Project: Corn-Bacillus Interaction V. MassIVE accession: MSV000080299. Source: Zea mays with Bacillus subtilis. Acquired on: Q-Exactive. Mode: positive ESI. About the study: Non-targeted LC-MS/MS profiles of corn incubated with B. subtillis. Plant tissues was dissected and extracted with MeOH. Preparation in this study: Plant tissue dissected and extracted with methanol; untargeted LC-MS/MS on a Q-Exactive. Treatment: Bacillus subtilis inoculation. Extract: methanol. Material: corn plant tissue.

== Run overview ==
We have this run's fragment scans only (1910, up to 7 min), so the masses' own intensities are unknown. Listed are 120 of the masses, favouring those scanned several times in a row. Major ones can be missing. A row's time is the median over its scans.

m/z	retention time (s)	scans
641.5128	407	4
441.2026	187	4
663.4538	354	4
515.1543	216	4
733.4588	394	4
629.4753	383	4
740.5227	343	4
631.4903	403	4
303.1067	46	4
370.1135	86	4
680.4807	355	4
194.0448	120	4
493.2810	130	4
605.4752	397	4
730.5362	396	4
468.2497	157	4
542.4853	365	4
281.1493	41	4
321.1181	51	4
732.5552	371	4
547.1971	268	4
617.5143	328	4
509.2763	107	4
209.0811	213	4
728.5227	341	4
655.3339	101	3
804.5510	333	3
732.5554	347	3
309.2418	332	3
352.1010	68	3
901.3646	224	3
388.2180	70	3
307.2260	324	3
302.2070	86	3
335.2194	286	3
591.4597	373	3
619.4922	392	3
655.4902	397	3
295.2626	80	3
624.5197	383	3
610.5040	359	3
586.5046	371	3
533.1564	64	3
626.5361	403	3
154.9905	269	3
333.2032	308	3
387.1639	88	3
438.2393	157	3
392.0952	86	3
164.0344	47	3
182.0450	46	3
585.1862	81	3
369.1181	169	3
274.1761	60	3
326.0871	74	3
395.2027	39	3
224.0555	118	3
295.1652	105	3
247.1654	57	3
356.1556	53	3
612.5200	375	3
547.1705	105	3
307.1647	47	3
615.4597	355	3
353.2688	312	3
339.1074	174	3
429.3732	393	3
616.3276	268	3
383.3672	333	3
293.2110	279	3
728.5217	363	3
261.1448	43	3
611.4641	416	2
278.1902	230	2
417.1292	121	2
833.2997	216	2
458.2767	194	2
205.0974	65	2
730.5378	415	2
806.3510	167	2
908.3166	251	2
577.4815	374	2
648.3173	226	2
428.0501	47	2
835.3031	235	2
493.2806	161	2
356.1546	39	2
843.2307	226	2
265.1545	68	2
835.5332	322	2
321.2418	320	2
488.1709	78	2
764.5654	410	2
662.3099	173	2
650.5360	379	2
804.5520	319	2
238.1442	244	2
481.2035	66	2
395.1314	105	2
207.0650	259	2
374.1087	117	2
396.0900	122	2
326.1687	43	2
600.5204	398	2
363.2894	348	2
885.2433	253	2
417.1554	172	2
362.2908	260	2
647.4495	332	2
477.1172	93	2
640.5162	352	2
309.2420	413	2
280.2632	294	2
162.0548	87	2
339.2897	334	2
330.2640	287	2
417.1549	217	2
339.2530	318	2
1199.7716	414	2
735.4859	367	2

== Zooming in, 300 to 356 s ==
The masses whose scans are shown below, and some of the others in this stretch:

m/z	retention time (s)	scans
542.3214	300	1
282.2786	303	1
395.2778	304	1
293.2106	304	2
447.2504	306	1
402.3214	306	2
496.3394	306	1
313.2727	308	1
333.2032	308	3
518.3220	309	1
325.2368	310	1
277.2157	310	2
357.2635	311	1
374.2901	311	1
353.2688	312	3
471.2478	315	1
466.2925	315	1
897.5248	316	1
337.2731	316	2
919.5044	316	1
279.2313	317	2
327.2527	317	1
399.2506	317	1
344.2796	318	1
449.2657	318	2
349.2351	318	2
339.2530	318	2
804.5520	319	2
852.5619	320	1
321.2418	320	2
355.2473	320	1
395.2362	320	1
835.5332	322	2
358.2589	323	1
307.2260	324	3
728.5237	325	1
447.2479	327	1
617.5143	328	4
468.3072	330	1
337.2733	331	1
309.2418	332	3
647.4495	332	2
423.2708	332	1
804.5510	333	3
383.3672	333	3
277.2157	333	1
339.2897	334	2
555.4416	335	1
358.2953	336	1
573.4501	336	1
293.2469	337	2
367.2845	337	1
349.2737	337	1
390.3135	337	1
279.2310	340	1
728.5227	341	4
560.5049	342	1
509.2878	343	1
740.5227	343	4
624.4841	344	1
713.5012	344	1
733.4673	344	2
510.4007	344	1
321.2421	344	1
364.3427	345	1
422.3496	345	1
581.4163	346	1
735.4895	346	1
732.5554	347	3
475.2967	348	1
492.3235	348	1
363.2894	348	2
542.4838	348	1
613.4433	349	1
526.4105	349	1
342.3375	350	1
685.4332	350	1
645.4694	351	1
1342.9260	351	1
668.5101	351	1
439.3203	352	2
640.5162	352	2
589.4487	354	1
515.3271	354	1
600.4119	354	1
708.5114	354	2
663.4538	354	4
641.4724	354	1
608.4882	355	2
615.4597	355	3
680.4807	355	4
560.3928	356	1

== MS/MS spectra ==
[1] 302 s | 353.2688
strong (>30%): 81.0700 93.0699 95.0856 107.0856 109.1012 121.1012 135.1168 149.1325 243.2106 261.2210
Composition C21H37O4+; not identified further. Class: Fatty Acyls.
Annotated peaks: m/z 81.0700 C6H9+; m/z 93.0699 C7H9+; m/z 95.0856 C7H11+; m/z 107.0856 C8H11+; m/z 109.1012 C8H13+; m/z 121.1012 C9H13+; m/z 135.1168 C10H15+; m/z 149.1325 C11H17+; m/z 243.2106 C18H27+; m/z 261.2210 C18H29O+ (C3H8O3 lost)

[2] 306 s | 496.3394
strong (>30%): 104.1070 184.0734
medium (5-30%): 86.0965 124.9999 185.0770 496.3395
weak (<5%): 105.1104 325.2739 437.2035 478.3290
[M+H]+ of LPC 16:0, C24H50NO7P (rule-based lipid annotation). The spectrum gives chain length, not branching or attachment site.
Annotated peaks: m/z 86.0965 C5H12N+; m/z 104.1070 C5H14NO+; m/z 124.9999 C2H6O4P+; m/z 184.0734 C5H15NO4P+; m/z 496.3395 C24H51NO7P+ precursor

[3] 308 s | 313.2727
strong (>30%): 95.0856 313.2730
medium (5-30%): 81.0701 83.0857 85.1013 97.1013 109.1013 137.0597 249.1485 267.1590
Composition C19H37O3+; not identified further.
Annotated peaks: m/z 81.0701 C6H9+; m/z 83.0857 C6H11+; m/z 85.1013 C6H13+; m/z 95.0856 C7H11+; m/z 97.1013 C7H13+; m/z 109.1013 C8H13+; m/z 313.2730 C19H37O3+ precursor

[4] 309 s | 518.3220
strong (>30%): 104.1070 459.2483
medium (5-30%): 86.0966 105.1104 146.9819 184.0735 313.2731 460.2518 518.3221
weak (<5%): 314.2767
Comes out with scan 2, and the two masses fit one molecule, C24H50NO7P, as [M+H]+ there and [M+Na]+ here. [M+Na]+ of LPC 16:0, C24H50NO7P; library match, given at the level the spectrum supports. The spectrum gives chain length, not branching or attachment site.
Annotated peaks: m/z 86.0966 C5H12N+; m/z 104.1070 C5H14NO+; m/z 146.9819 C2H5NaO4P+; m/z 313.2731 C19H37O3+; m/z 459.2483 C21H41NaO7P+ (C3H9N lost); m/z 518.3221 C24H50NNaO7P+ precursor

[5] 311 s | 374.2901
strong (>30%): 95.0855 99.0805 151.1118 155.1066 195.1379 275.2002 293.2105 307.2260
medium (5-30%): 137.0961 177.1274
Ion C20H40NO5+, likely [M+NH4]+ of C20H36O5; structure open.
Annotated peaks: m/z 95.0855 C7H11+; m/z 99.0805 C6H11O+; m/z 137.0961 C9H13O+; m/z 151.1118 C10H15O+; m/z 155.1066 C9H15O2+; m/z 177.1274 C12H17O+; m/z 195.1379 C12H19O2+; m/z 275.2002 C18H27O2+; m/z 293.2105 C18H29O3+; m/z 307.2260 C19H31O3+

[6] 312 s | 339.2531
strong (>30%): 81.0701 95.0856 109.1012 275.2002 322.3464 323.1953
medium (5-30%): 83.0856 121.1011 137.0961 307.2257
Ion C20H35O4+, likely [M+H]+ of C20H34O4; structure open.
Annotated peaks: m/z 81.0701 C6H9+; m/z 83.0856 C6H11+; m/z 95.0856 C7H11+; m/z 109.1012 C8H13+; m/z 121.1011 C9H13+; m/z 137.0961 C9H13O+; m/z 275.2002 C18H27O2+; m/z 307.2257 C19H31O3+ (CH4O lost)

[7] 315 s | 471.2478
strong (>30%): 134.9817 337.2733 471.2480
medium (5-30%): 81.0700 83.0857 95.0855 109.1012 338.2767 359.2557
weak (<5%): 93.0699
Ion C22H41NaO7P+, likely [M+Na]+ of C22H41O7P; structure open. Class: Glycerophospholipids.
Annotated peaks: m/z 81.0700 C6H9+; m/z 83.0857 C6H11+; m/z 93.0699 C7H9+; m/z 95.0855 C7H11+; m/z 109.1012 C8H13+; m/z 134.9817 CH5NaO4P+; m/z 359.2557 C21H36NaO3+; m/z 471.2480 C22H41NaO7P+ precursor
Candidates for C22H41O7P [M+Na]+, with the chance of each: CCCCCC=CCC=CCCCCCCCC(=O)OCC(O)COP(=O)(O)OC (43%); CCCCCC=CCC=CCCCCCCCC(=O)OC(CO)COP(=O)(O)OC (in silico) (6%); other (51%)

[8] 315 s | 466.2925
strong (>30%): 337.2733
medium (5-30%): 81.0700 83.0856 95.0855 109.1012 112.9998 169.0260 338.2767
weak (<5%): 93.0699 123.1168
Comes out with scan 7, and together they fit one molecule, C22H41O7P, as [M+Na]+ there and [M+NH4]+ here. [M+NH4]+ of C22H41O7P; a weak lead is CCCCCC=CCC=CCCCCCCCC(=O)OCC(O)COP(=O)(O)OC or something close to it. Class: Glycerophospholipids.
Annotated peaks: m/z 81.0700 C6H9+; m/z 83.0856 C6H11+; m/z 93.0699 C7H9+; m/z 95.0855 C7H11+; m/z 109.1012 C8H13+; m/z 112.9998 CH6O4P+; m/z 123.1168 C9H15+; m/z 169.0260 C4H10O5P+; m/z 337.2733 C21H37O3+

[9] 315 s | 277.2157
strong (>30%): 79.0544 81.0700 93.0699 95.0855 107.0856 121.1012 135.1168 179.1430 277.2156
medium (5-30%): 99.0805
Composition C18H29O2+; not identified further. Possibly formed in the source.
Annotated peaks: m/z 79.0544 C6H7+; m/z 81.0700 C6H9+; m/z 93.0699 C7H9+; m/z 95.0855 C7H11+; m/z 99.0805 C6H11O+; m/z 107.0856 C8H11+; m/z 121.1012 C9H13+; m/z 135.1168 C10H15+; m/z 179.1430 C12H19O+ (C6H10O lost); m/z 277.2156 C18H29O2+ precursor

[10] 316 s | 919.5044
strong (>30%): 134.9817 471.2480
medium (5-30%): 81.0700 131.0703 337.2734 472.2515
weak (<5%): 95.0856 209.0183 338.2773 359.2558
Elutes with scan 8, and the two masses fit one molecule, C22H41O7P, as [M+NH4]+ there and [2M+Na]+ here. So this ion is probably C44H82NaO14P2+.
Annotated peaks: m/z 81.0700 C6H9+; m/z 95.0856 C7H11+; m/z 131.0703 C6H11O3+; m/z 134.9817 CH5NaO4P+

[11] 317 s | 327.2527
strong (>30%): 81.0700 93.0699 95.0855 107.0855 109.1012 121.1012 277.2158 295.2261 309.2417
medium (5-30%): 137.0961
Ion C19H35O4+, likely [M+H]+ of C19H34O4; structure open. Class: Fatty Acyls.
Annotated peaks: m/z 81.0700 C6H9+; m/z 93.0699 C7H9+; m/z 95.0855 C7H11+; m/z 107.0855 C8H11+; m/z 109.1012 C8H13+; m/z 121.1012 C9H13+; m/z 137.0961 C9H13O+; m/z 277.2158 C18H29O2+; m/z 295.2261 C18H31O3+ (CH4O lost); m/z 309.2417 C19H33O3+ (H2O lost)
Candidates for C19H34O4 [M+H]+, with the chance of each: methyl 9,12-dioxooctadecanoate, CCCCCCC(=O)CCC(=O)CCCCCCCC(=O)OC (22%); methyl 8,11-dioxooctadecanoate, CCCCCCCC(=O)CCC(=O)CCCCCCC(=O)OC (3%); other (75%)

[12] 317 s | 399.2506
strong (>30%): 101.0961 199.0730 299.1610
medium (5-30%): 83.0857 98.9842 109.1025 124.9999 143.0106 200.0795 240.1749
Level 3: C18H39O7P | [M+H]+ | Tri(butoxyethyl)phosphate or isomer | CCCCOCCOP(=O)(OCCOCCCC)OCCOCCCC. Class: Organic acids and derivatives > Organic phosphoric acids and derivatives.
Annotated peaks: m/z 83.0857 C6H11+; m/z 98.9842 H4O4P+; m/z 101.0961 C6H13O+; m/z 124.9999 C2H6O4P+; m/z 143.0106 C2H8O5P+; m/z 199.0730 C6H16O5P+; m/z 299.1610 C12H28O6P+

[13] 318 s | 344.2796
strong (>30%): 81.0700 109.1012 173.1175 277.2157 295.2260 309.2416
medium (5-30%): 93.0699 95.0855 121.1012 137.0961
Elutes with scan 11, and the two masses fit one molecule, C19H34O4, as [M+H]+ there and [M+NH4]+ here. The ion is then C19H38NO4+.
Annotated peaks: m/z 81.0700 C6H9+; m/z 93.0699 C7H9+; m/z 95.0855 C7H11+; m/z 109.1012 C8H13+; m/z 121.1012 C9H13+; m/z 137.0961 C9H13O+; m/z 173.1175 C9H17O3+; m/z 277.2157 C18H29O2+; m/z 295.2260 C18H31O3+; m/z 309.2416 C19H33O3+ (H2O + NH3 lost)

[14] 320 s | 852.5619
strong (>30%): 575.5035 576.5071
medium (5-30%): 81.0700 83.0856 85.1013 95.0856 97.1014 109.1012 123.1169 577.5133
Lipid: PI 34:2 (C43H79O13P, [M+NH4]+). Sum composition; the individual chains are not resolved.
Annotated peaks: m/z 81.0700 C6H9+; m/z 83.0856 C6H11+; m/z 85.1013 C6H13+; m/z 95.0856 C7H11+; m/z 97.1014 C7H13+; m/z 109.1012 C8H13+; m/z 123.1169 C9H15+; m/z 575.5035 C37H67O4+

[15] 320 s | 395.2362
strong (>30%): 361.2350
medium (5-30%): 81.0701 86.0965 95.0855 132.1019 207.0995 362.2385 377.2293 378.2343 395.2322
Fragments with one fitting formula: 95.0855 C7H11+, 86.0965 C5H12N+, 81.0701 C6H9+.

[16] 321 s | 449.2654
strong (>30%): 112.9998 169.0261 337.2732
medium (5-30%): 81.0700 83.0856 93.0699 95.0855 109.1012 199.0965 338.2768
Comes out with scan 8, and the two masses fit one molecule, C22H41O7P, as [M+NH4]+ there and [M+H]+ here. So this ion is probably C22H42O7P+.
Annotated peaks: m/z 81.0700 C6H9+; m/z 83.0856 C6H11+; m/z 93.0699 C7H9+; m/z 95.0855 C7H11+; m/z 109.1012 C8H13+; m/z 112.9998 CH6O4P+; m/z 169.0261 C4H10O5P+; m/z 199.0965 C10H15O4+; m/z 337.2732 C21H37O3+
Candidates for C22H41O7P [M+H]+, with the chance of each: CCCCCC=CCC=CCCCCCCCC(=O)OCC(O)COP(=O)(O)OC (44%); CCCCCC=CCC=CCCCCCCCC(=O)OC(CO)COP(=O)(O)OC (in silico) (5%); other (51%)

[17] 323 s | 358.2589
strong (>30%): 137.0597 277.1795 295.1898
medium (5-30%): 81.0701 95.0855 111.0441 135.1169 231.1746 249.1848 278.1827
Ion C19H36NO5+, likely [M+NH4]+ of C19H32O5; structure open.
Annotated peaks: m/z 81.0701 C6H9+; m/z 95.0855 C7H11+; m/z 111.0441 C6H7O2+; m/z 135.1169 C10H15+; m/z 137.0597 C8H9O2+; m/z 231.1746 C16H23O+; m/z 249.1848 C16H25O2+; m/z 277.1795 C17H25O3+; m/z 295.1898 C17H27O4+
Candidates for C19H32O5 [M+NH4]+, with the chance of each: COC(=O)CCCCCCCCCCC1(OC)OC(=O)C(C)=C1C (38%); other (62%)

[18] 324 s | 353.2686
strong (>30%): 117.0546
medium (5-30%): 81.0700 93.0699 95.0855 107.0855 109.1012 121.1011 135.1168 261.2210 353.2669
Composition C21H37O4+; not identified further.
Annotated peaks: m/z 81.0700 C6H9+; m/z 93.0699 C7H9+; m/z 95.0855 C7H11+; m/z 107.0855 C8H11+; m/z 109.1012 C8H13+; m/z 117.0546 C5H9O3+; m/z 121.1011 C9H13+; m/z 135.1168 C10H15+; m/z 261.2210 C18H29O+ (C3H8O3 lost); m/z 353.2669 C21H37O4+ precursor

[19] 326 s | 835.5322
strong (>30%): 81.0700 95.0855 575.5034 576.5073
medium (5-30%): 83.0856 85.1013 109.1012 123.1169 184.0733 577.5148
Elutes with scan 14, and the two masses fit one molecule, C43H79O13P, as [M+NH4]+ there and [M+H]+ here. The ion is then C43H80O13P+.
Annotated peaks: m/z 81.0700 C6H9+; m/z 83.0856 C6H11+; m/z 85.1013 C6H13+; m/z 95.0855 C7H11+; m/z 109.1012 C8H13+; m/z 123.1169 C9H15+; m/z 575.5034 C37H67O4+

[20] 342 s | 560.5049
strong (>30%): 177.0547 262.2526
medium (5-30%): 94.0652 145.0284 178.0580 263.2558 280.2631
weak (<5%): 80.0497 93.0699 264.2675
Best ion formula, uncertain: C36H66NO3+.
Annotated peaks: m/z 94.0652 C6H8N+; m/z 145.0284 C9H5O2+; m/z 177.0547 C10H9O3+; m/z 262.2526 C18H32N+; m/z 280.2631 C18H34NO+

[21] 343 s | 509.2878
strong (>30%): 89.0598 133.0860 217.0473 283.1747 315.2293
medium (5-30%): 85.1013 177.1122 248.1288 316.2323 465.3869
Ion C29H42NaO6+, likely [M+Na]+ of C29H42O6; structure open.
Annotated peaks: m/z 85.1013 C6H13+; m/z 217.0473 C10H10NaO4+; m/z 315.2293 C19H32NaO2+

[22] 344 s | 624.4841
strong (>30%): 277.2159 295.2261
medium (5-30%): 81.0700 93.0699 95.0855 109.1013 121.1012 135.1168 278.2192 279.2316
Best ion formula, uncertain: C36H66NO7+.
Annotated peaks: m/z 81.0700 C6H9+; m/z 93.0699 C7H9+; m/z 95.0855 C7H11+; m/z 109.1013 C8H13+; m/z 121.1012 C9H13+; m/z 135.1168 C10H15+; m/z 277.2159 C18H29O2+; m/z 279.2316 C18H31O2+; m/z 295.2261 C18H31O3+

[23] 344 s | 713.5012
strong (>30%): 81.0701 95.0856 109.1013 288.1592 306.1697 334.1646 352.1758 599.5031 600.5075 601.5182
Fragments with one fitting formula: 109.1013 C8H13+, 95.0856 C7H11+, 81.0701 C6H9+.

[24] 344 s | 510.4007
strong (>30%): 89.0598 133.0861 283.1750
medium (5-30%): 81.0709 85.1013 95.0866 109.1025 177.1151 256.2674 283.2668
Ion C26H56NO8+, likely [M+NH4]+ of C26H52O8; structure open.
Annotated peaks: m/z 81.0709 C6H9+; m/z 85.1013 C6H13+; m/z 89.0598 C4H9O2+; m/z 95.0866 C7H11+; m/z 133.0861 C6H13O3+; m/z 177.1151 C11H15NO+•; m/z 283.1750 C12H27O7+
Candidates for C26H52O8 [M+NH4]+, with the chance of each: CCCCCCCCCCCCCC(=O)OCCOCCOCCOCCOCCOCCO (28%); other (72%)

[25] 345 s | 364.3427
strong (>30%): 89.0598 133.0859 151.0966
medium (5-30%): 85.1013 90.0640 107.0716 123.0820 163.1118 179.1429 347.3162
[M+NH4]+ of C20H42O4; a weak lead is 2-[2-(2-tetradecoxyethoxy)ethoxy]ethanol, CCCCCCCCCCCCCCOCCOCCOCCO or something close to it. Class: Organooxygen compounds.
Annotated peaks: m/z 85.1013 C6H13+; m/z 151.0966 C6H15O4+; m/z 179.1429 C12H19O+; m/z 347.3162 C20H43O4+ (NH3 lost)

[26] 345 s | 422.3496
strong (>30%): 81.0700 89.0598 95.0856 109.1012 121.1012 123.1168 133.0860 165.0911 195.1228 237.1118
Best ion formula, uncertain: C22H48NO6+. This scan alone may not settle the call.
Annotated peaks: m/z 81.0700 C6H9+; m/z 95.0856 C7H11+; m/z 109.1012 C8H13+; m/z 121.1012 C9H13+; m/z 123.1168 C9H15+; m/z 165.0911 C10H13O2+; m/z 195.1228 C8H19O5+
Candidates for C22H44O6 [M+NH4]+, with the chance of each: 2-[2-[2-(2-hydroxyethoxy)ethoxy]ethoxy]ethyl tetradecanoate, CCCCCCCCCCCCCC(=O)OCCOCCOCCOCCO (24%); other (76%)

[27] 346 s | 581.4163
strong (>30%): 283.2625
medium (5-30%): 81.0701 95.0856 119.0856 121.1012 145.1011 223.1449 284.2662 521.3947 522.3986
Losses from the precursor: C2H4O2 to 521.3947. Fragments with one fitting formula: 145.1011 C11H13+, 121.1012 C9H13+, 119.0856 C9H11+, 95.0856 C7H11+, 81.0701 C6H9+. Candidate ion formulas, none certain: C32H57N2O7+, score 0.30.

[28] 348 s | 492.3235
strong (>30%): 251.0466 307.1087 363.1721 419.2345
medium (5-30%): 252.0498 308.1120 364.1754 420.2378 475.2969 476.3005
Tentatively bis(2,4-ditert-butylphenyl) hydrogen phosphate, CC(C)(C)c1ccc(OP(=O)(O)Oc2ccc(C(C)(C)C)cc2C(C)(C)C)c(C(C)(C)C)c1 (C28H43O4P, [M+NH4]+).
Annotated peaks: m/z 251.0466 C12H12O4P+; m/z 307.1087 C16H20O4P+; m/z 363.1721 C20H28O4P+; m/z 419.2345 C24H36O4P+ (C4H11N lost); m/z 475.2969 C28H44O4P+ (NH3 lost)
Candidates for C28H43O4P [M+NH4]+, with the chance of each: bis(2,4-ditert-butylphenyl) hydrogen phosphate, CC(C)(C)c1ccc(OP(=O)(O)Oc2ccc(C(C)(C)C)cc2C(C)(C)C)c(C(C)(C)C)c1 (64%); bis(2,6-ditert-butylphenyl) hydrogen phosphate, CC(C)(C)c1cccc(C(C)(C)C)c1OP(=O)(O)Oc1c(C(C)(C)C)cccc1C(C)(C)C (4%); bis(3,5-ditert-butylphenyl) hydrogen phosphate, CC(C)(C)c1cc(OP(=O)(O)Oc2cc(C(C)(C)C)cc(C(C)(C)C)c2)cc(C(C)(C)C)c1 (3%); other (29%)

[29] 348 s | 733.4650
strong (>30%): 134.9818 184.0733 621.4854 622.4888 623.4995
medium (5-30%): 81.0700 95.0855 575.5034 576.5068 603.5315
Fragments with one fitting formula: 95.0855 C7H11+, 81.0700 C6H9+.

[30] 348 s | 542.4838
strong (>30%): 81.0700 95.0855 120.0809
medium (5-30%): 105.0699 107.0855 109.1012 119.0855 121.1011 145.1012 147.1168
Fragments with one fitting formula: 147.1168 C11H15+, 145.1012 C11H13+, 121.1011 C9H13+, 120.0809 C8H10N+, 119.0855 C9H11+, 109.1012 C8H13+, 107.0855 C8H11+, 105.0699 C8H9+, 95.0855 C7H11+, 81.0700 C6H9+.

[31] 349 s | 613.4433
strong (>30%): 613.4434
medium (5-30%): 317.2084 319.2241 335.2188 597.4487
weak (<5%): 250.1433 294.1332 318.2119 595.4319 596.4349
Best ion formula, uncertain: C36H62NaO6+.
Annotated peaks: m/z 317.2084 C18H30NaO3+; m/z 319.2241 C18H32NaO3+; m/z 335.2188 C18H32NaO4+; m/z 595.4319 C36H60NaO5+ (H2O lost); m/z 613.4434 C36H62NaO6+ precursor

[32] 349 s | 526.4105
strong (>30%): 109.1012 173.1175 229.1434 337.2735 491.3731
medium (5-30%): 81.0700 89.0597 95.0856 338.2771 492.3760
Ion C30H56NO6+, likely [M+NH4]+ of C30H52O6; structure open. Class: Glycerolipids.
Annotated peaks: m/z 81.0700 C6H9+; m/z 95.0856 C7H11+; m/z 109.1012 C8H13+; m/z 173.1175 C9H17O3+; m/z 229.1434 C12H21O4+; m/z 337.2735 C21H37O3+; m/z 491.3731 C30H51O5+ (H2O + NH3 lost)

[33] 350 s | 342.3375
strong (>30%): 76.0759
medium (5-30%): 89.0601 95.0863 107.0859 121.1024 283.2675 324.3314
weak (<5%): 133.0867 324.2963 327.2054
[M+H]+ of C21H43NO2; a weak lead is NAE 19:0, CCCCCCCCCCCCCCCCCCC(=O)NCCO or something close to it. Class: Fatty Acyls. This scan alone may not settle the call.
Annotated peaks: m/z 76.0759 C3H10NO+; m/z 95.0863 C7H11+; m/z 107.0859 C8H11+; m/z 121.1024 C9H13+

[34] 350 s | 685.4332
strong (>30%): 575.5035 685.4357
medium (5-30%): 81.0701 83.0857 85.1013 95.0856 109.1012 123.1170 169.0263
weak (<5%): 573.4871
Best ion formula, uncertain: C42H63NaO4P+. Another ion of the same compound would help confirm this.

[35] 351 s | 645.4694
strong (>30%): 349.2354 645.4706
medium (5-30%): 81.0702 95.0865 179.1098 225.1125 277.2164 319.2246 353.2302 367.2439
[M+Na]+ of C37H66O7; a weak lead is Uvarigrandin A, CCCCCCCCCCC(O)C1CCC(C2CCC(C(O)CCCCCCCCCC(O)CCC3=CC(C)OC3=O)O2)O1 or something close to it.
Annotated peaks: m/z 81.0702 C6H9+; m/z 95.0865 C7H11+; m/z 225.1125 C12H17O4+; m/z 277.2164 C18H29O2+; m/z 319.2246 C18H32NaO3+; m/z 367.2439 C19H36NaO5+; m/z 645.4706 C37H66NaO7+ precursor

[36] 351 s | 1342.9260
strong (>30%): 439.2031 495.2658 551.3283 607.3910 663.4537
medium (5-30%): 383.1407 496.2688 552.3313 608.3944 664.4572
Composition C84H130NO8P2+; not identified further. Another ion of the same compound would help confirm this.

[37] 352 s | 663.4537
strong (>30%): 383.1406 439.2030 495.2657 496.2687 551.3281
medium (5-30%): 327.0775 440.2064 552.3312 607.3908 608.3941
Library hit: Tris(2,4-di-tert-butylphenyl)phosphate; C42H63O4P; [M+H]+; CC(C)(C)c1ccc(OP(=O)(Oc2ccc(C(C)(C)C)cc2C(C)(C)C)Oc2ccc(C(C)(C)C)cc2C(C)(C)C)c(C(C)(C)C)c1. No standard was run, so an isomer is possible. Compound class: Organic acids and derivatives > Organic phosphoric acids and derivatives.
Annotated peaks: m/z 327.0775 C18H16O4P+; m/z 383.1406 C22H24O4P+; m/z 439.2030 C26H32O4P+; m/z 495.2657 C30H40O4P+; m/z 551.3281 C34H48O4P+; m/z 607.3908 C38H56O4P+ (C4H8 lost)

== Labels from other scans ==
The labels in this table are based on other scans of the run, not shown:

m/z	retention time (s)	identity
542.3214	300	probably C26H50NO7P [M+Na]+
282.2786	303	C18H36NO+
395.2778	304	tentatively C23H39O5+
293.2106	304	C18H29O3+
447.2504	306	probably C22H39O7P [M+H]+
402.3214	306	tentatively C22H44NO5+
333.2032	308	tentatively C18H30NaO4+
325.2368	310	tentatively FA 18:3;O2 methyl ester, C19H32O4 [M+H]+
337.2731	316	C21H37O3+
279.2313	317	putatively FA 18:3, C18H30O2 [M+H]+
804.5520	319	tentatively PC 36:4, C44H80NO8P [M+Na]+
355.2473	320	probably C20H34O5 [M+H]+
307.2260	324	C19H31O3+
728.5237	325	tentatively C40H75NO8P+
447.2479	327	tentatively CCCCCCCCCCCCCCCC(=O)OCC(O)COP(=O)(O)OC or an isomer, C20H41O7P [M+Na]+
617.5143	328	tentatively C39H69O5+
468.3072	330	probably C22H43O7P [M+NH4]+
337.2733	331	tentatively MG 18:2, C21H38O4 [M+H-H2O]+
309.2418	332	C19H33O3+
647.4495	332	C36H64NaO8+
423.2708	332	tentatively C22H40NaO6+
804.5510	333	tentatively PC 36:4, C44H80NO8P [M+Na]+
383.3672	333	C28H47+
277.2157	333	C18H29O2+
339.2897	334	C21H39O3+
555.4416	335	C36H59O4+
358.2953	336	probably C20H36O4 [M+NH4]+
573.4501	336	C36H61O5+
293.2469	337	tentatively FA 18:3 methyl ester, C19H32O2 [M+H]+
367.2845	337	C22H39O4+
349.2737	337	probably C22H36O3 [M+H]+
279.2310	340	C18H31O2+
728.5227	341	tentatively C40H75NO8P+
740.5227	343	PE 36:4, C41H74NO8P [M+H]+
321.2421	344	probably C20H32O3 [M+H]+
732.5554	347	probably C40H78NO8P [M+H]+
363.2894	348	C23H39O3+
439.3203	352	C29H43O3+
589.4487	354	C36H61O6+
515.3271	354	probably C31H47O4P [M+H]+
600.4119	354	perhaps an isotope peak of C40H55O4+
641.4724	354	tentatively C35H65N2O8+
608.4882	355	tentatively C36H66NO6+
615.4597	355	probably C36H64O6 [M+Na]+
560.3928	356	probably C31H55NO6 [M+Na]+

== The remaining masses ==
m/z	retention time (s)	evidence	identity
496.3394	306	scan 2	LPC 16:0, C24H50NO7P [M+H]+
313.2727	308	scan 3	C19H37O3+
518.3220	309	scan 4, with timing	probably [M+Na]+ of the molecule that gives 496.3394 (LPC 16:0)
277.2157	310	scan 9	C18H29O2+
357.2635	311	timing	probably [M+H]+ of the molecule that gives 374.2901 (C20H36O5)
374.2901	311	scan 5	probably C20H36O5 [M+NH4]+
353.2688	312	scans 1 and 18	C21H37O4+
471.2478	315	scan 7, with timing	probably [M+Na]+ of the molecule that gives 466.2925 (tentatively CCCCCC=CCC=CCCCCCCCC(=O)OCC(O)COP(=O)(O)OC or an isomer)
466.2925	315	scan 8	tentatively CCCCCC=CCC=CCCCCCCCC(=O)OCC(O)COP(=O)(O)OC or an isomer, C22H41O7P [M+NH4]+
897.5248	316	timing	probably [2M+H]+ of the molecule that gives 466.2925 (tentatively CCCCCC=CCC=CCCCCCCCC(=O)OCC(O)COP(=O)(O)OC or an isomer)
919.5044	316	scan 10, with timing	probably [2M+Na]+ of the molecule that gives 466.2925 (tentatively CCCCCC=CCC=CCCCCCCCC(=O)OCC(O)COP(=O)(O)OC or an isomer)
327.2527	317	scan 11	probably C19H34O4 [M+H]+
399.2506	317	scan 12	tentatively Tri(butoxyethyl)phosphate or an isomer, C18H39O7P [M+H]+, usually a lab contaminant
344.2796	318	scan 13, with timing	probably [M+NH4]+ of the molecule that gives 327.2527 (C19H34O4)
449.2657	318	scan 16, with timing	probably [M+H]+ of the molecule that gives 466.2925 (tentatively CCCCCC=CCC=CCCCCCCCC(=O)OCC(O)COP(=O)(O)OC or an isomer)
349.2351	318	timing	probably [M+Na]+ of the molecule that gives 327.2527 (C19H34O4)
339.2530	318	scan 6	probably C20H34O4 [M+H]+
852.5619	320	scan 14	PI 34:2, C43H79O13P [M+NH4]+
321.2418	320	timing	probably [M+H-H2O]+ of the molecule that gives 339.2530 (C20H34O4)
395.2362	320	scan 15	unassigned
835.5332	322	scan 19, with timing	probably [M+H]+ of the molecule that gives 852.5619 (PI 34:2)
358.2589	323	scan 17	probably C19H32O5 [M+NH4]+
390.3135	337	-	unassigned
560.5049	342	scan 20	tentatively C36H66NO3+
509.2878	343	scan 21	probably C29H42O6 [M+Na]+
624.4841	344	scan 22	tentatively C36H66NO7+
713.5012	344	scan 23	unassigned
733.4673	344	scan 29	unassigned
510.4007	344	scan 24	probably C26H52O8 [M+NH4]+
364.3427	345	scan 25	tentatively 2-[2-(2-tetradecoxyethoxy)ethoxy]ethanol or an isomer, C20H42O4 [M+NH4]+, usually a lab contaminant
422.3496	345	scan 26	tentatively C22H48NO6+
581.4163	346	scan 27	unassigned
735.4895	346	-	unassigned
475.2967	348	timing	probably [M+H]+ of the molecule that gives 492.3235 (C28H43O4P), usually a lab contaminant
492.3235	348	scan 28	tentatively bis(2,4-ditert-butylphenyl) hydrogen phosphate, C28H43O4P [M+NH4]+, usually a lab contaminant
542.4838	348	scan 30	unassigned
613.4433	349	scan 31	tentatively C36H62NaO6+
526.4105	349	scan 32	probably C30H52O6 [M+NH4]+
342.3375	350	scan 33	tentatively NAE 19:0 or an isomer, C21H43NO2 [M+H]+
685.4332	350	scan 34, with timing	probably [M+Na]+ of the molecule that gives 663.4538 (putatively Tris(2,4-di-tert-butylphenyl)phosphate), usually a lab contaminant
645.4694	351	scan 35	tentatively Uvarigrandin A or an isomer, C37H66O7 [M+Na]+
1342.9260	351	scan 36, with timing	probably [2M+NH4]+ of the molecule that gives 663.4538 (putatively Tris(2,4-di-tert-butylphenyl)phosphate), usually a lab contaminant
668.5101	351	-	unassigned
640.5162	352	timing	probably [M+NH4]+ of the molecule that gives 645.4694 (tentatively Uvarigrandin A or an isomer)
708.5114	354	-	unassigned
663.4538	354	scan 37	putatively Tris(2,4-di-tert-butylphenyl)phosphate, C42H63O4P [M+H]+, usually a lab contaminant
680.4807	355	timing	probably [M+NH4]+ of the molecule that gives 663.4538 (putatively Tris(2,4-di-tert-butylphenyl)phosphate), usually a lab contaminant

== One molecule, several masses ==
- At 306 s, 2 masses probably come from one molecule, LPC 16:0 (C24H50NO7P): 496.3394 [M+H]+ and 518.3220 [M+Na]+.
- At 311 s, 2 masses probably come from one molecule, C20H36O5: 374.2901 [M+NH4]+ and 357.2635 [M+H]+.
- At 315 s, 5 masses probably come from one molecule, tentatively CCCCCC=CCC=CCCCCCCCC(=O)OCC(O)COP(=O)(O)OC or an isomer (C22H41O7P): 466.2925 [M+NH4]+, 449.2657 [M+H]+, 471.2478 [M+Na]+, 897.5248 [2M+H]+ and 919.5044 [2M+Na]+.
- At 317 s, 3 masses probably come from one molecule, C19H34O4: 327.2527 [M+H]+, 349.2351 [M+Na]+ and 344.2796 [M+NH4]+.
- At 318 s, 2 masses probably come from one molecule, C20H34O4: 339.2530 [M+H]+ and 321.2418 [M+H-H2O]+.
- At 320 s, 2 masses probably come from one molecule, PI 34:2 (C43H79O13P): 852.5619 [M+NH4]+ and 835.5332 [M+H]+.
- At 348 s, 2 masses probably come from one molecule, tentatively bis(2,4-ditert-butylphenyl) hydrogen phosphate (C28H43O4P), usually a lab contaminant: 492.3235 [M+NH4]+ and 475.2967 [M+H]+.
- At 351 s, 2 masses probably come from one molecule, tentatively Uvarigrandin A or an isomer (C37H66O7): 645.4694 [M+Na]+ and 640.5162 [M+NH4]+.
- At 354 s, 4 masses probably come from one molecule, putatively Tris(2,4-di-tert-butylphenyl)phosphate (C42H63O4P), usually a lab contaminant: 663.4538 [M+H]+, 685.4332 [M+Na]+, 680.4807 [M+NH4]+ and 1342.9260 [2M+NH4]+.